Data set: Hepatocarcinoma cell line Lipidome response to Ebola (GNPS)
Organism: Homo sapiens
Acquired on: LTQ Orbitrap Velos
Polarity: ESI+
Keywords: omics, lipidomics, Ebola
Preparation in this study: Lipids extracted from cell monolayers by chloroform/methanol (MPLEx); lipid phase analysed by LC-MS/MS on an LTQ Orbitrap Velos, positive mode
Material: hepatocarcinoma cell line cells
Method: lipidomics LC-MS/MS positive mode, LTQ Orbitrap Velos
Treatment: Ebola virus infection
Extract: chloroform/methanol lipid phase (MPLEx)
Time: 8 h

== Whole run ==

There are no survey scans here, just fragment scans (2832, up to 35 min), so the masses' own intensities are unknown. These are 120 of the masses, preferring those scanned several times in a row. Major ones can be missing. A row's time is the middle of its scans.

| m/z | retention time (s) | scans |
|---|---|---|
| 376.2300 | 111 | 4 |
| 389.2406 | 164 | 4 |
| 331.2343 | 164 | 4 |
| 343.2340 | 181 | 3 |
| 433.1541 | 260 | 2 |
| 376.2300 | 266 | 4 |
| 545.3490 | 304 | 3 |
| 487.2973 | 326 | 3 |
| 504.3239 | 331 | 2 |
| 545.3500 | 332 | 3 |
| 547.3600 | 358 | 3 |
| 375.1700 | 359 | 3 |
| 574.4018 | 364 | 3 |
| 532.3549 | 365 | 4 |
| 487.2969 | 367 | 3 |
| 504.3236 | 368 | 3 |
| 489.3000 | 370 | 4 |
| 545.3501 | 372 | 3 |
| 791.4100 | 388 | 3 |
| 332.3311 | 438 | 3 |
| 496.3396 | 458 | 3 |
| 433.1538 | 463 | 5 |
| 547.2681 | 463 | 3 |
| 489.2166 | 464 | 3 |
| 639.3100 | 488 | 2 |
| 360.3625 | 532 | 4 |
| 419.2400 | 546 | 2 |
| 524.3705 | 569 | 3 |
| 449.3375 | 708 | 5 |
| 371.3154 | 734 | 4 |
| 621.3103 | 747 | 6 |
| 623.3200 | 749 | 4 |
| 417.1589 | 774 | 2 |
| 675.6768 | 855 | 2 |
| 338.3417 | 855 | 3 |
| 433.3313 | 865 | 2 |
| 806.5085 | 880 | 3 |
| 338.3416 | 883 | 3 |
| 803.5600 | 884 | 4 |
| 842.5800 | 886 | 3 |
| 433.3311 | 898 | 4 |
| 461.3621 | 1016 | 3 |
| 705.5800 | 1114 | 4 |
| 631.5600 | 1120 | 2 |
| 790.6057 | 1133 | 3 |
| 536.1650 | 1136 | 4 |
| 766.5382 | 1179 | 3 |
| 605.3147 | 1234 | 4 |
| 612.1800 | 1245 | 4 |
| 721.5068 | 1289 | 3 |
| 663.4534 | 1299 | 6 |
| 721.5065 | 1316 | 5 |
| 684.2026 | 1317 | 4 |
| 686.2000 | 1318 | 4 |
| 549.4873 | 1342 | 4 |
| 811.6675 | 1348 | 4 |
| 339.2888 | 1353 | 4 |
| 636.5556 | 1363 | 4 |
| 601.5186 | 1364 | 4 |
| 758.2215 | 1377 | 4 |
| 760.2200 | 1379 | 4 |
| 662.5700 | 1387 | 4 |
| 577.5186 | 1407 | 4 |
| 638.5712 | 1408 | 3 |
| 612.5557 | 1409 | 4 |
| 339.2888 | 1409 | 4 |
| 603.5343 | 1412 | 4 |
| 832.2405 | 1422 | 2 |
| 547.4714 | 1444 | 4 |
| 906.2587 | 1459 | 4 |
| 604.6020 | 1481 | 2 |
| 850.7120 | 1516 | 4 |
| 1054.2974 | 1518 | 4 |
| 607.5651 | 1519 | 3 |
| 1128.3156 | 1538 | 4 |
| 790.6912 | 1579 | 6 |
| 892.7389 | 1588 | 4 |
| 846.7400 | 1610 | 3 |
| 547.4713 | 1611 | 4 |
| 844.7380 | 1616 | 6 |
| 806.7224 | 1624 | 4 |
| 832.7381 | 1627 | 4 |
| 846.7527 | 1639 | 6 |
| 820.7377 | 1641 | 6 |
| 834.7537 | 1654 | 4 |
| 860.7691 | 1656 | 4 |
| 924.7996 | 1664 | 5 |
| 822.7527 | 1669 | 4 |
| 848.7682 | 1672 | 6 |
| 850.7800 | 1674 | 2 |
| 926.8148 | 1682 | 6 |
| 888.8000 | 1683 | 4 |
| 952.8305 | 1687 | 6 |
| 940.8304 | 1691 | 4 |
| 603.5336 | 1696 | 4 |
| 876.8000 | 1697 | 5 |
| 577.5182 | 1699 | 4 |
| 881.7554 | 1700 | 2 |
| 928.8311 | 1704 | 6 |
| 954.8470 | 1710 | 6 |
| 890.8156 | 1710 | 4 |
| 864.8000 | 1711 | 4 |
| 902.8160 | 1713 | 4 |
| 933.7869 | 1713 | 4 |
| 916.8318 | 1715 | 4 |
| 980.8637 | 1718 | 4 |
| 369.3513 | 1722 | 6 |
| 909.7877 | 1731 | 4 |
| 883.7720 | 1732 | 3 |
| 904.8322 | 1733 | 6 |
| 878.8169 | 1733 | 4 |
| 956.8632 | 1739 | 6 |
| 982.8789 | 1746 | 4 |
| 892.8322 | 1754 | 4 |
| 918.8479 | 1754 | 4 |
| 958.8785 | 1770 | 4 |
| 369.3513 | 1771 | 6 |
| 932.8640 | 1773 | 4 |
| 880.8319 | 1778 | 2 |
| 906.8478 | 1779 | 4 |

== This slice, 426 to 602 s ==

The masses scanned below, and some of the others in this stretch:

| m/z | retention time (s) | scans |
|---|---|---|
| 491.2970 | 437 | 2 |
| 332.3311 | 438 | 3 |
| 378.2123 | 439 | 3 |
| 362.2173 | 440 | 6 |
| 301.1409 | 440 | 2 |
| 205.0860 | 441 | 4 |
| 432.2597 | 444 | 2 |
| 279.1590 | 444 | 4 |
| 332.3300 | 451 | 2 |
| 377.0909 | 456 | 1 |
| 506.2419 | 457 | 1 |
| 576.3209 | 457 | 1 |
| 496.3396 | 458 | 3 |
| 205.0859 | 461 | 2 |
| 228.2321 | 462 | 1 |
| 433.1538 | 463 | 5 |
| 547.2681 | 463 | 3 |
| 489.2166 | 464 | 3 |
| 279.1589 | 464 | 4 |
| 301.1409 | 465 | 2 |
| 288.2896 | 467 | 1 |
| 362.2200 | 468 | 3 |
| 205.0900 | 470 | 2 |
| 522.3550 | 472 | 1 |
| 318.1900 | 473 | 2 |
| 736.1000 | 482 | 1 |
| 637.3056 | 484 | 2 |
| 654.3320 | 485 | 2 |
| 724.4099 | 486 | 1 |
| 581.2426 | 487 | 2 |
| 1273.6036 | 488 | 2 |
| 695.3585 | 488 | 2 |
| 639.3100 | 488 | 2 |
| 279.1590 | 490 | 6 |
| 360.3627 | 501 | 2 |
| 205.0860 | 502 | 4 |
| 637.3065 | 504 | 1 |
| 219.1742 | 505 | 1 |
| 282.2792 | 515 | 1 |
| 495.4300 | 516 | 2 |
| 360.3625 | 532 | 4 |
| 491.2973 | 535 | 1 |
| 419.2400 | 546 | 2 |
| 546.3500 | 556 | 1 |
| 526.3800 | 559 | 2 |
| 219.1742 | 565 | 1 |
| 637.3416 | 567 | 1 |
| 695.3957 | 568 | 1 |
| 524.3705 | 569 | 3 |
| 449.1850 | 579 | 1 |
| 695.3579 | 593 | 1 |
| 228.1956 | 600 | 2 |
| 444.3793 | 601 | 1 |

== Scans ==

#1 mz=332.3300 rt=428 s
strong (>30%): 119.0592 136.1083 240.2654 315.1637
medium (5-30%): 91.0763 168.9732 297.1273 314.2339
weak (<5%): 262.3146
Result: Best ion formula, uncertain: C23H42N+. This scan alone may not settle the call. Some main peaks are unassigned, so the spectrum may be mixed.

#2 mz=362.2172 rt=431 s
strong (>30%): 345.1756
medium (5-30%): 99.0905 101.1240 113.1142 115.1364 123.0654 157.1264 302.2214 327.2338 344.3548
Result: Ion formula C17H32NO7+; adduct and structure open. This scan alone may not settle the call.

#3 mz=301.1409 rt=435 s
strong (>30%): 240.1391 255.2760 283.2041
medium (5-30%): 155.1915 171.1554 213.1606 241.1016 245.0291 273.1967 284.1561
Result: Best ion formula, uncertain: C16H22NaO4+. Some main peaks are unassigned, so the spectrum may be mixed.

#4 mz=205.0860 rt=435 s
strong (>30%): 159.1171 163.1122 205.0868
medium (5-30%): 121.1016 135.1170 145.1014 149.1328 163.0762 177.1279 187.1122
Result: Best ion formula, uncertain: C12H13O3+. This scan alone may not settle the call.

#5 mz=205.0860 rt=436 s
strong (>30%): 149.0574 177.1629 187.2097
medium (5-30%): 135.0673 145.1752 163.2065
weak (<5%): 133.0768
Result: Best ion formula, uncertain: C12H13O3+. This scan alone may not settle the call. Some main peaks are unassigned, so the spectrum may be mixed.

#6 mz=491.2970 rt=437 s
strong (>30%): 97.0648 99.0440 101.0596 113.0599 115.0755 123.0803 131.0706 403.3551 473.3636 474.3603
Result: Best ion formula, uncertain: C23H43N2O9+.
Ranked candidates for C23H39NO9 [M+NH4]+: 0.14 C=C1CC(OC)(C(O)C(=O)NC2OCOC3C2OC(CCO)C(C)(C)C3OC)OC(C)C1C | 0.86 none of these
Assigned peaks: 97.0648 C6H9O+ | 99.0440 C5H7O2+ | 101.0596 C5H9O2+ | 113.0599 C6H9O2+ | 115.0755 C6H11O2+ | 123.0803 C8H11O+ | 131.0706 C6H11O3+

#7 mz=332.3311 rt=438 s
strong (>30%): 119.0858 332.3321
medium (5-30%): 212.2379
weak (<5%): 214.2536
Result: Likely dodecyl-[(4-ethylphenyl)methyl]-dimethylazanium, CCCCCCCCCCCC[N+](C)(C)Cc1ccc(CC)cc1 or a close isomer (C23H42N, [M]+). Class: Benzene and substituted derivatives.
Assigned peaks: 119.0858 C9H11+ | 212.2379 C14H30N+ | 214.2536 C14H32N+ | 332.3321 C23H42N+ precursor

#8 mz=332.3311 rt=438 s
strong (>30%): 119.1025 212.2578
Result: Ion formula C23H42N+; adduct and structure open. This scan alone may not settle the call. Some main peaks are unassigned, so the spectrum may be mixed.

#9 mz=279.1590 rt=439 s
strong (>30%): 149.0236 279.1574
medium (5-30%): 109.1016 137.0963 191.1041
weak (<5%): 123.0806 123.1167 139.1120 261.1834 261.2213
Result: C16H23O4+; most likely C16H22O4 as [M+H]+. No structure assigned.
Ranked candidates for C16H22O4 [M+H]+: 0.20 Dibutyl phthalate, CCCCOC(=O)c1ccccc1C(=O)OCCCC | 0.05 Octyl hydrogen phthalate, CCCCCCCCOC(=O)c1ccccc1C(=O)O | 0.04 Diisobutyl phthalate, CC(C)COC(=O)c1ccccc1C(=O)OCC(C)C | 0.71 none of these
Assigned peaks: 109.1016 C8H13+ | 123.0806 C8H11O+ | 137.0963 C9H13O+ | 139.1120 C9H15O+ | 149.0236 C8H5O3+ | 279.1574 C16H23O4+ precursor

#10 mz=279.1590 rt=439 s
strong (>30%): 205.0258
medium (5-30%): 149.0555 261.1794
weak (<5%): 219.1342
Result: Ion formula C16H23O4+; adduct and structure open. This scan alone may not settle the call. Some main peaks are unassigned, so the spectrum may be mixed.

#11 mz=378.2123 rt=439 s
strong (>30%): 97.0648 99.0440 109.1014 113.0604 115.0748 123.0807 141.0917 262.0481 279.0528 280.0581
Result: By mass alone: 141.0917 C8H13O2+, 123.0807 C8H11O+, 113.0604 C6H9O2+, 109.1014 C8H13+, 99.0440 C5H7O2+, 97.0648 C6H9O+. Candidate ion formulas, none certain: C17H32NO8+, score 0.38.

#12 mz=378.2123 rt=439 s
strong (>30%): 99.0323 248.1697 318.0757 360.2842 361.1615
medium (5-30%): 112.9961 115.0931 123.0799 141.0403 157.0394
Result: Unknown.

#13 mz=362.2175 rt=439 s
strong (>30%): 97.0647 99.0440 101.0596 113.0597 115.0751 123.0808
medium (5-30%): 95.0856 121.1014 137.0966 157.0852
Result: Best ion formula, uncertain: C17H32NO7+.
Assigned peaks: 95.0856 C7H11+ | 97.0647 C6H9O+ | 99.0440 C5H7O2+ | 101.0596 C5H9O2+ | 113.0597 C6H9O2+ | 115.0751 C6H11O2+ | 121.1014 C9H13+ | 123.0808 C8H11O+ | 137.0966 C9H13O+ | 157.0852 C8H13O3+

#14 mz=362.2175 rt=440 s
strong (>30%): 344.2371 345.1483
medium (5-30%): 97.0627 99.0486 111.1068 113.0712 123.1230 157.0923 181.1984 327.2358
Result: Ion formula C17H32NO7+; adduct and structure open. This scan alone may not settle the call. Some main peaks are unassigned, so the spectrum may be mixed.

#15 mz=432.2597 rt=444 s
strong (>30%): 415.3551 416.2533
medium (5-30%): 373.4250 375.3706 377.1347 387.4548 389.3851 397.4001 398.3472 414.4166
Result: Best ion formula, uncertain: C21H38NO8+. This scan alone may not settle the call. Some main peaks are unassigned, so the spectrum may be mixed.

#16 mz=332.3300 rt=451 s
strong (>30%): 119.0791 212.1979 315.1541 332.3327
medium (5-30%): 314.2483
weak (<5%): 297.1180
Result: Ion formula C23H42N+; adduct and structure open. This scan alone may not settle the call. Some main peaks are unassigned, so the spectrum may be mixed.

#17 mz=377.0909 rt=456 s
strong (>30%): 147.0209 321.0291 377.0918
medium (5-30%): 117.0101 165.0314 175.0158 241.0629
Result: Reads as calcium adduct ion (CaC17H21O7+).

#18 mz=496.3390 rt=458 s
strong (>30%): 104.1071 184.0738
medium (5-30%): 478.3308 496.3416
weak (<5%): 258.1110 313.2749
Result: Level 3: LPC 16:0 | C24H50NO7P | [M+H]+.
Assigned peaks: 104.1071 C5H14NO+ | 184.0738 C5H15NO4P+ | 313.2749 C19H37O3+ | 478.3308 C24H49NO6P+ (H2O lost) | 496.3416 C24H51NO7P+ precursor

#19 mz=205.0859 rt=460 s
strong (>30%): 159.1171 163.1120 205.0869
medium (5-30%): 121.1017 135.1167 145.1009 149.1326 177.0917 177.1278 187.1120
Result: Best ion formula, uncertain: C12H13O3+. This scan alone may not settle the call.

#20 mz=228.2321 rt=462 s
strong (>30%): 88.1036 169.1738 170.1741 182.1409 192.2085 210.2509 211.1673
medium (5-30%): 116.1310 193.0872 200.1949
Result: Best ion formula, uncertain: C14H30NO+. This scan alone may not settle the call. Some main peaks are unassigned, so the spectrum may be mixed.

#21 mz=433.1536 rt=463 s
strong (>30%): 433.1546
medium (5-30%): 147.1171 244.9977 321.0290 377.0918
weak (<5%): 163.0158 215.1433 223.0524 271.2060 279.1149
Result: Neutral losses: C4H8 to 377.0918. By mass alone: 147.1171 C11H15+. Candidate ion formulas, none certain: C24H27NaO4P+, score 0.27.

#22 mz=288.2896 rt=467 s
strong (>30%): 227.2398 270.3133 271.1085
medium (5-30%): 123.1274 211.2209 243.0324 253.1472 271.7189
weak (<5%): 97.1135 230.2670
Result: Best ion formula, uncertain: C17H38NO2+. Some main peaks are unassigned, so the spectrum may be mixed.

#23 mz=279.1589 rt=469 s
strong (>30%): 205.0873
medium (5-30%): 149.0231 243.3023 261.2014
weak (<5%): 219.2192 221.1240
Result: C16H23O4+; most likely C16H22O4 as [M+H]+. No structure assigned.

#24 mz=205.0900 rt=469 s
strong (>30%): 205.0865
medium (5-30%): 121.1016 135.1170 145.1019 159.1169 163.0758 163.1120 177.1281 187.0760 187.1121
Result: Unassigned.

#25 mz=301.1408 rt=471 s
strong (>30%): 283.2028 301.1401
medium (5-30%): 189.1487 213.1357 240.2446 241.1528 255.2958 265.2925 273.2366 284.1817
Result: Best ion formula, uncertain: C16H22NaO4+. Another ion of the same compound would help confirm this. Some main peaks are unassigned, so the spectrum may be mixed.

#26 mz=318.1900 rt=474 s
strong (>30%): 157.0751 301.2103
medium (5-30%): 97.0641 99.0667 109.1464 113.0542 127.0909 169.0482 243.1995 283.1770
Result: Ion formula C15H28NO6+; adduct and structure open. This scan alone may not settle the call. Some main peaks are unassigned, so the spectrum may be mixed.

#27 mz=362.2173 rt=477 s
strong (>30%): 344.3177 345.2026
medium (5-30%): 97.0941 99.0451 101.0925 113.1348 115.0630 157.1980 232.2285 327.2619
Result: Ion formula C17H32NO7+; adduct and structure open. This scan alone may not settle the call. Some main peaks are unassigned, so the spectrum may be mixed.

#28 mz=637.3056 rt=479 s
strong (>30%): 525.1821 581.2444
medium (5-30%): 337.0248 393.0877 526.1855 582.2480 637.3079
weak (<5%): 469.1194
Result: Best ion formula, uncertain: C33H51O8P2+.
Ranked candidates for C33H50O8P2 [M+H]+: 0.47 CC(C)(C)c1ccc(OP2(=O)OCC3(CO2)COP(=O)(Oc2ccc(C(C)(C)C)cc2C(C)(C)C)OC3)c(C(C)(C)C)c1 | 0.53 none of these
Assigned peaks: 337.0248 C11H15O8P2+ | 393.0877 C15H23O8P2+ | 469.1194 C21H27O8P2+ | 525.1821 C25H35O8P2+ | 581.2444 C29H43O8P2+ (C4H8 lost) | 637.3079 C33H51O8P2+ precursor

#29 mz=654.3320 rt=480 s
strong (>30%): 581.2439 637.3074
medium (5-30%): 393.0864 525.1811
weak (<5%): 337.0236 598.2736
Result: Best ion formula, uncertain: C33H54NO8P2+.
Ranked candidates for C33H50O8P2 [M+NH4]+: 0.33 CC(C)(C)c1ccc(OP2(=O)OCC3(CO2)COP(=O)(Oc2ccc(C(C)(C)C)cc2C(C)(C)C)OC3)c(C(C)(C)C)c1 | 0.67 none of these
Assigned peaks: 393.0864 C15H23O8P2+ | 525.1811 C25H35O8P2+ | 581.2439 C29H43O8P2+ (C4H11N lost) | 637.3074 C33H51O8P2+ (NH3 lost)

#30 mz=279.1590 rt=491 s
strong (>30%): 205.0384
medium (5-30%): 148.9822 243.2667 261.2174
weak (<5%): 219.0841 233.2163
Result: Ion formula C16H23O4+; adduct and structure open. This scan alone may not settle the call. Some main peaks are unassigned, so the spectrum may be mixed.

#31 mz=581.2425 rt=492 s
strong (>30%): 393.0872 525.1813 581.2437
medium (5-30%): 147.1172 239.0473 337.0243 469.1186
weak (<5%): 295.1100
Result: Neutral losses: C4H8 to 525.1813. By mass alone: 147.1172 C11H15+. Candidate ion formulas, none certain: C29H43O8P2+, score 0.24.

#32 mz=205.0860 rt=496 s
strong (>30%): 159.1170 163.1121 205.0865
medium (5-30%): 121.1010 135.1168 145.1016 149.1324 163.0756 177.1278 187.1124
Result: Best ion formula, uncertain: C12H13O3+. This scan alone may not settle the call.

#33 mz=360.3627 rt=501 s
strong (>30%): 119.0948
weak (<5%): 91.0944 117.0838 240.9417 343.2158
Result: Ion formula C25H46N+; adduct and structure open. This scan alone may not settle the call. Some main peaks are unassigned, so the spectrum may be mixed.

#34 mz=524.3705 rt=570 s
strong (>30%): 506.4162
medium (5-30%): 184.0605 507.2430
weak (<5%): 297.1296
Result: Best ion formula, uncertain: C26H55NO7P+. Some main peaks are unassigned, so the spectrum may be mixed.

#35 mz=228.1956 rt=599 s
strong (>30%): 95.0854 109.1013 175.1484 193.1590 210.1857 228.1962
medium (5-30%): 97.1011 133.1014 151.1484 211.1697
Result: Ion formula C13H26NO2+; adduct and structure open. Class: Fatty Acyls.
Assigned peaks: 95.0854 C7H11+ | 97.1011 C7H13+ | 109.1013 C8H13+ | 133.1014 C10H13+ | 151.1484 C11H19+ (C2H7NO2 lost) | 175.1484 C13H19+ (2 H2O + NH3 lost) | 193.1590 C13H21O+ (H2O + NH3 lost) | 210.1857 C13H24NO+ (H2O lost) | 211.1697 C13H23O2+ (NH3 lost) | 228.1962 C13H26NO2+ precursor

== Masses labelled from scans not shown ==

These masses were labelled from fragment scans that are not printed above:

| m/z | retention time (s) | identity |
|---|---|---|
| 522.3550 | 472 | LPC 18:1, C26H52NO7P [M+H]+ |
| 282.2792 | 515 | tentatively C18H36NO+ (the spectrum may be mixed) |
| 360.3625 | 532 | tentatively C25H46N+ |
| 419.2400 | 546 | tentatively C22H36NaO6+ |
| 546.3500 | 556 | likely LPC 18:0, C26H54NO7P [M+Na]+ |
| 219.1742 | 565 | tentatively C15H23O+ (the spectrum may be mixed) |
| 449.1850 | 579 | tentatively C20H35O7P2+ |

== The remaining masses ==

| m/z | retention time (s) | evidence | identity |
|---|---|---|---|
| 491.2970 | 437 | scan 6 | tentatively C23H43N2O9+ |
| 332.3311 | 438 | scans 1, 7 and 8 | likely dodecyl-[(4-ethylphenyl)methyl]-dimethylazanium or an isomer, C23H42N [M]+, usually a lab contaminant |
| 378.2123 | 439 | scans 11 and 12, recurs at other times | unlabelled (perhaps background, or a peak's tail) |
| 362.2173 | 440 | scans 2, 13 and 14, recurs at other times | probably C17H32NO7+ (perhaps background, or a peak's tail) |
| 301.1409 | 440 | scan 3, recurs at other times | tentatively C16H22NaO4+ (the spectrum may be mixed) (perhaps background, or a peak's tail) |
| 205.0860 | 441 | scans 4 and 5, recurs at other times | tentatively C12H13O3+ (perhaps background, or a peak's tail) |
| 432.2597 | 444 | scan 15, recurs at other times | tentatively C21H38NO8+ (the spectrum may be mixed) (perhaps background, or a peak's tail) |
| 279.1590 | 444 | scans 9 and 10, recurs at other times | probably C16H22O4 [M+H]+ (perhaps background, or a peak's tail) |
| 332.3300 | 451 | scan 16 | probably C23H42N+ (the spectrum may be mixed) |
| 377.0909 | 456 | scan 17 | probably a calcium adduct ion |
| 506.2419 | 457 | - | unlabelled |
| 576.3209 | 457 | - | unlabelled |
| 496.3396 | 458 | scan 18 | LPC 16:0, C24H50NO7P [M+H]+ |
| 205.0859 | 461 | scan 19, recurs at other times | tentatively C12H13O3+ (perhaps background, or a peak's tail) |
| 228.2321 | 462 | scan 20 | tentatively C14H30NO+ (the spectrum may be mixed) |
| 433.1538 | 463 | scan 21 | unlabelled |
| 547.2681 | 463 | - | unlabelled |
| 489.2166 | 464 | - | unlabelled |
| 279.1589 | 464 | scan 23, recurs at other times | probably C16H22O4 [M+H]+ (perhaps background, or a peak's tail) |
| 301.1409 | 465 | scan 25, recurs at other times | tentatively C16H22NaO4+ (the spectrum may be mixed) (perhaps background, or a peak's tail) |
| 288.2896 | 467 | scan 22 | tentatively C17H38NO2+ (the spectrum may be mixed) |
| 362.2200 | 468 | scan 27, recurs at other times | probably C17H32NO7+ (the spectrum may be mixed) (perhaps background, or a peak's tail) |
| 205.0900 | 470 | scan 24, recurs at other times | unlabelled (perhaps background, or a peak's tail) |
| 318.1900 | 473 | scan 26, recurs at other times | probably C15H28NO6+ (the spectrum may be mixed) (perhaps background, or a peak's tail) |
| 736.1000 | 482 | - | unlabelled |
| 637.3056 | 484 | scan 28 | tentatively C33H51O8P2+ |
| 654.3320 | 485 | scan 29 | tentatively C33H54NO8P2+ |
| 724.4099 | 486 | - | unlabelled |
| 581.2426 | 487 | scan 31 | unlabelled |
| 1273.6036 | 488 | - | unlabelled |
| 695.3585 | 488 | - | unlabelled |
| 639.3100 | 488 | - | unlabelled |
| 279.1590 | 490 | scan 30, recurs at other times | probably C16H23O4+ (the spectrum may be mixed) (perhaps background, or a peak's tail) |
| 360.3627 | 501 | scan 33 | probably C25H46N+ (the spectrum may be mixed) |
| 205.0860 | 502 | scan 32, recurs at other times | tentatively C12H13O3+ (perhaps background, or a peak's tail) |
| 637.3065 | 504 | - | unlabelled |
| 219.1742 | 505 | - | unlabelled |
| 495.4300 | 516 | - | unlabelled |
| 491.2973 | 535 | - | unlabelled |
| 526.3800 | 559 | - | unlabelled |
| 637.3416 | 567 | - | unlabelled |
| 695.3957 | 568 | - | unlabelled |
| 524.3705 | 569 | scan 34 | tentatively C26H55NO7P+ (the spectrum may be mixed) |
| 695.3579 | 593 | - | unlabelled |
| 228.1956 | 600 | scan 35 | C13H26NO2+ |
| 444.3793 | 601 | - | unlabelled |